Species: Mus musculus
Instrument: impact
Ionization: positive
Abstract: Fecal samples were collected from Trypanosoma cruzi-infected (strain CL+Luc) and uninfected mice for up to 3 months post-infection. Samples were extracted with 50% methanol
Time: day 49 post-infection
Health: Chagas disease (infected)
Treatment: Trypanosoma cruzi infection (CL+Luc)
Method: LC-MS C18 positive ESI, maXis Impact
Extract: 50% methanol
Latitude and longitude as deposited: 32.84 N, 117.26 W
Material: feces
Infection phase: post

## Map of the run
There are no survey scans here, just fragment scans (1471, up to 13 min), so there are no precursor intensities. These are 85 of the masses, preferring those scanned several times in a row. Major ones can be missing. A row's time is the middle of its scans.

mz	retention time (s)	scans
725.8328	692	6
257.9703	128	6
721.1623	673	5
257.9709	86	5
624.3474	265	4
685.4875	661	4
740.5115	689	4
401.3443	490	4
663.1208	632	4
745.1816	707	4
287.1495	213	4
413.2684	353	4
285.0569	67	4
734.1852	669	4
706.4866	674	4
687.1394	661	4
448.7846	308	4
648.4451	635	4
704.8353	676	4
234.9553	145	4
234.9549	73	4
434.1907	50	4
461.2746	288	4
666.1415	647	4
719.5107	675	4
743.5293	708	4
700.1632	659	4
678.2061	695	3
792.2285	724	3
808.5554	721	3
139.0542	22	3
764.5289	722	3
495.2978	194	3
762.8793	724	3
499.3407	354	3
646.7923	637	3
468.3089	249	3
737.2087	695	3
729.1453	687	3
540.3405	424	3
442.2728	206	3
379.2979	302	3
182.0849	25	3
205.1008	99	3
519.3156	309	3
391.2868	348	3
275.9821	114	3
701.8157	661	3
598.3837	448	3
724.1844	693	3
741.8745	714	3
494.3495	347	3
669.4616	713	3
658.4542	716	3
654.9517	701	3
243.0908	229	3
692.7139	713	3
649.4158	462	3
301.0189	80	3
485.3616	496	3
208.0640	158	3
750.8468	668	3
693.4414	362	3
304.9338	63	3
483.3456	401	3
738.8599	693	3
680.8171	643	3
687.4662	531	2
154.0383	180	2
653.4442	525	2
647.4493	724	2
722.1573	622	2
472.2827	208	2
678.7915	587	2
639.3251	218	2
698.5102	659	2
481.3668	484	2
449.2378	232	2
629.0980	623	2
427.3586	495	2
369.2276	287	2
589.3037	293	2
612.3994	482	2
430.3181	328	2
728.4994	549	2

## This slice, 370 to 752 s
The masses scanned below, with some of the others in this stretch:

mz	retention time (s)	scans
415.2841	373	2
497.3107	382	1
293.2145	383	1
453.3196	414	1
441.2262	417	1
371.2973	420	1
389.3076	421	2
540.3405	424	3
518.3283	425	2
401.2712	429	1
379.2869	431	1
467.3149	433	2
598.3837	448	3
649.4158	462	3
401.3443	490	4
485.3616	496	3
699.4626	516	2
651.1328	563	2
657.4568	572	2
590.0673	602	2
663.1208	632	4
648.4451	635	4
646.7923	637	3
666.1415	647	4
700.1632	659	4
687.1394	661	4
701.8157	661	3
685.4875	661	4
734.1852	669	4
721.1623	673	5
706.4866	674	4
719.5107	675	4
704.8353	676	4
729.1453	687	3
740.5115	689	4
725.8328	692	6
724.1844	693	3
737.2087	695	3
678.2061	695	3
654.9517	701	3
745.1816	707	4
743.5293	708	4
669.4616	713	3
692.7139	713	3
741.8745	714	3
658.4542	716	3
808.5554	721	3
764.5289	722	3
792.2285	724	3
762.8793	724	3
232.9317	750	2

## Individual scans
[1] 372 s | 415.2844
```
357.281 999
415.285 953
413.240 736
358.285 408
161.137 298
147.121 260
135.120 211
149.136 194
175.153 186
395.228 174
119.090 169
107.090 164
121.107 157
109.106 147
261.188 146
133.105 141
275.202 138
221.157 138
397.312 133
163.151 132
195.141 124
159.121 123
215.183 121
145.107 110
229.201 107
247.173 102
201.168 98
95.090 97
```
The ion is C24H40NaO4+. A better scan would help confirm this. Some main peaks are unassigned, so the spectrum may be mixed.

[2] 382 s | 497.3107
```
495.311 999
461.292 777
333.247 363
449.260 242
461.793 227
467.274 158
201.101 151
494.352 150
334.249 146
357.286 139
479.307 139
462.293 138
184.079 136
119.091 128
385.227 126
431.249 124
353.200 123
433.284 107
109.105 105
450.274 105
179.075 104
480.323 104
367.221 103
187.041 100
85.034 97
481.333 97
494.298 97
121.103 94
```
Neutral losses: 2 H2O to 461.292. Formula: undetermined. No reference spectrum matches.

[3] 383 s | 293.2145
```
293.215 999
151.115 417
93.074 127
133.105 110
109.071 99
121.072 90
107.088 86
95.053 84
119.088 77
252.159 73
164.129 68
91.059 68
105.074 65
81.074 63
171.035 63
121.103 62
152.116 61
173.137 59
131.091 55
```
Best ion formula, uncertain: C18H29O3+. A better scan would help confirm this.

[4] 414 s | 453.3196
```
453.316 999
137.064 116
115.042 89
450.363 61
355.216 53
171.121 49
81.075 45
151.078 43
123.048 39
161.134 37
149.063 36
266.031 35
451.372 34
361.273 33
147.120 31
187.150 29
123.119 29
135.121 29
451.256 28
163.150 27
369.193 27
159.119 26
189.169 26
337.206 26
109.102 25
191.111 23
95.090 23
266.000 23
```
Formula: undetermined. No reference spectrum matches.

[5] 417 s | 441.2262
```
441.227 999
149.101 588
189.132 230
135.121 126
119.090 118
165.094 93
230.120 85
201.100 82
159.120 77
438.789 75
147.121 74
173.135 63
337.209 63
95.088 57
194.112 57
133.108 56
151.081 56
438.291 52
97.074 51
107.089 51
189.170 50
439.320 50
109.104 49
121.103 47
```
Best ion formula, uncertain: C24H34NaO6+. A better scan would help confirm this.

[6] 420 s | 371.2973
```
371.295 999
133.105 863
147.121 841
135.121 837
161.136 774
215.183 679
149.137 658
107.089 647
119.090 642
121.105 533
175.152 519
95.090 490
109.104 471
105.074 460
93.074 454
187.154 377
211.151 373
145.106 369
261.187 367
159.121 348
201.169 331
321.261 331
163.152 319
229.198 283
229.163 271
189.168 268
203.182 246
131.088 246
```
Best ion formula, uncertain: C25H39O2+. A better scan would help confirm this. Some main peaks are unassigned, so the spectrum may be mixed.

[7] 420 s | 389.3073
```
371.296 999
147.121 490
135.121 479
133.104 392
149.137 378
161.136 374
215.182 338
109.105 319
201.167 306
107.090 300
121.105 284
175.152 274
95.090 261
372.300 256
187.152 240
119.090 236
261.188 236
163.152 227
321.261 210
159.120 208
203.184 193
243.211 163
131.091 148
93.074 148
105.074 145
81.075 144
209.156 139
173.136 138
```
The ion is C25H41O3+. A better scan would help confirm this. Some main peaks are unassigned, so the spectrum may be mixed.

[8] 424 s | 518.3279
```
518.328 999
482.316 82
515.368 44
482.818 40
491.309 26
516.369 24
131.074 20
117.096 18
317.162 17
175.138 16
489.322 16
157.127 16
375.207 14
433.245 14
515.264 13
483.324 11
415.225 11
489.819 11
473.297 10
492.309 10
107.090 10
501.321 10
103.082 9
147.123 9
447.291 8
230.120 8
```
Best ion formula, uncertain: C26H49NO7P+. A better scan would help confirm this.

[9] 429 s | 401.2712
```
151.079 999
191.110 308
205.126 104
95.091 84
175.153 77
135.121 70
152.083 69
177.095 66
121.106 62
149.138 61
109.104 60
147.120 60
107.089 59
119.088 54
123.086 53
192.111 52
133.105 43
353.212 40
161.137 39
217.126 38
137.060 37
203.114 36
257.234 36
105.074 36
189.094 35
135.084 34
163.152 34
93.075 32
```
The ion is C25H37O4+. A better scan would help confirm this. Some main peaks are unassigned, so the spectrum may be mixed.

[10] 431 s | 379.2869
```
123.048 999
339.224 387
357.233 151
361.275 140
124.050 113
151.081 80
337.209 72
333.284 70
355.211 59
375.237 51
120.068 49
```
C23H39O4+; most likely C23H38O4 as [M+H]+. No structure assigned. Some main peaks are unassigned, so the spectrum may be mixed.

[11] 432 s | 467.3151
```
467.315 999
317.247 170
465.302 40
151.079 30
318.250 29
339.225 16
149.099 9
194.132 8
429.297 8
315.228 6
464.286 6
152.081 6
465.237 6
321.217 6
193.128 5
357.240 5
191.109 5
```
Best ion formula, uncertain: C28H44NaO4+. A better scan would help confirm this.
Peaks: 429.297: C25H42NaO4+ | 467.315: C28H44NaO4+ precursor

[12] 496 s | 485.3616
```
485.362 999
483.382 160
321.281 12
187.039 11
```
The ion is C29H50NaO4+. Another ion of the same compound would help confirm this.

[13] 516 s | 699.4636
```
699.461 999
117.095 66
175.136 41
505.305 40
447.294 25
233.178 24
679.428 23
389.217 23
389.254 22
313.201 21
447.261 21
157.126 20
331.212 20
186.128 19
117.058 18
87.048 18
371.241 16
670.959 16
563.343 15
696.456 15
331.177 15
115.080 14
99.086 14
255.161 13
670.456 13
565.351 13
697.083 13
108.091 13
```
Formula: undetermined. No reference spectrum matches.

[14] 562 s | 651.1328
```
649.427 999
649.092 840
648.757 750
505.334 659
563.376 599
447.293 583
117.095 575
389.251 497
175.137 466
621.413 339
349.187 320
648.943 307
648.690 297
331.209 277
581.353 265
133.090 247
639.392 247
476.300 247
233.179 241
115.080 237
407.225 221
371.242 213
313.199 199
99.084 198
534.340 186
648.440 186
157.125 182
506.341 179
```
Formula: undetermined. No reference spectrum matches.

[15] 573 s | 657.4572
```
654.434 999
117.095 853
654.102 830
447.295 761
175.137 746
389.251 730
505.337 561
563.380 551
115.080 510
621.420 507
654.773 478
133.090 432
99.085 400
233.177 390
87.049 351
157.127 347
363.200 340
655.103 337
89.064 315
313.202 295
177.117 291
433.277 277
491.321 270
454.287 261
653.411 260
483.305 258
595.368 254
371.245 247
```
Best ion formula, uncertain: C34H66NaO10+. This spectrum alone may not be enough to confirm it. Some main peaks are unassigned, so the spectrum may be mixed.

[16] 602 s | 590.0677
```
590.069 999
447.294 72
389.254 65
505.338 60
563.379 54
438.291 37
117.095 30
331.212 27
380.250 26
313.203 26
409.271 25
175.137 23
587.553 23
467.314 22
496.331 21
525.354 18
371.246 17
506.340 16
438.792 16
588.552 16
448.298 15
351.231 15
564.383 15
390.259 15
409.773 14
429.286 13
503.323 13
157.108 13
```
Likely inorganic or metal-containing ion. A better scan would help confirm this.

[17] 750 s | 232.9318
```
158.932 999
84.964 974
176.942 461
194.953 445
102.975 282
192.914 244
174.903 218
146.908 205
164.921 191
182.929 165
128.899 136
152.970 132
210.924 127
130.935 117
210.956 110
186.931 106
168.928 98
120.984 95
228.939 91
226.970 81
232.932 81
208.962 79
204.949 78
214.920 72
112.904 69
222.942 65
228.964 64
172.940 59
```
Likely inorganic or metal-containing ion.

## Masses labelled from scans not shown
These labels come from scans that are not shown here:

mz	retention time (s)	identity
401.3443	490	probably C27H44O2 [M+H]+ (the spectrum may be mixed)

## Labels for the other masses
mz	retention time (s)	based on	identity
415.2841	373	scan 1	probably C24H40NaO4+ (the spectrum may be mixed)
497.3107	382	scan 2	unknown
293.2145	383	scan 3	tentatively C18H29O3+
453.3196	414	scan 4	unknown
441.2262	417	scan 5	tentatively C24H34NaO6+
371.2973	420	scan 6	tentatively C25H39O2+ (the spectrum may be mixed)
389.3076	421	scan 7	probably C25H41O3+ (the spectrum may be mixed)
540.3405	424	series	probably an ethoxylated polymer, one of a series with steps of C2H4O
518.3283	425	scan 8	tentatively C26H49NO7P+, in a PEG-type series, so probably a contaminant
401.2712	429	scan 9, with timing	probably C25H37O4+ (the spectrum may be mixed), though it may just be [M+Na]+ of the molecule that gives 379.2869 (C23H38O4)
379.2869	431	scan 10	probably C23H38O4 [M+H]+ (the spectrum may be mixed)
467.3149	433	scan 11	tentatively C28H44NaO4+
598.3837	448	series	probably an ethoxylated polymer, one of a series with steps of C2H4O
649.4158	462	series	probably an ethoxylated polymer, one of a series with steps of C2H4O
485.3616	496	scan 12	probably C29H50NaO4+
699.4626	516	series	probably an ethoxylated polymer, one of a series with steps of C2H4O
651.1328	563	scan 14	unknown
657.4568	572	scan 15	tentatively C34H66NaO10+ (the spectrum may be mixed), in a PEG-type series, so probably a contaminant
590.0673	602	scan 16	probably an inorganic or metal-containing ion
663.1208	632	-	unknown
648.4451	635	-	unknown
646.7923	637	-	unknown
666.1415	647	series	probably an ethoxylated polymer, one of a series with steps of C2H4O
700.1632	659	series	probably an ethoxylated polymer, one of a series with steps of C2H4O
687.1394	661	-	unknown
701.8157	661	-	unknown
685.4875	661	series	probably an ethoxylated polymer, one of a series with steps of C2H4O
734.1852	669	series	probably an ethoxylated polymer, one of a series with steps of C2H4O
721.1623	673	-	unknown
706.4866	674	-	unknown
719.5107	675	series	probably an ethoxylated polymer, one of a series with steps of C2H4O
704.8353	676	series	probably an ethoxylated polymer, one of a series with steps of C2H4O
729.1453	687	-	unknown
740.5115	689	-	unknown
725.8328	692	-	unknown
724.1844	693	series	probably an ethoxylated polymer, one of a series with steps of C2H4O
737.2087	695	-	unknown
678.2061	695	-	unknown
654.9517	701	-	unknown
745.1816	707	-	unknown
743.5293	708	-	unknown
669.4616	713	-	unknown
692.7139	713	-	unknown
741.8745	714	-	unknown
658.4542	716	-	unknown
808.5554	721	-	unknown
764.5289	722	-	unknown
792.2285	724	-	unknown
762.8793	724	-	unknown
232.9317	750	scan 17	probably an inorganic or metal-containing ion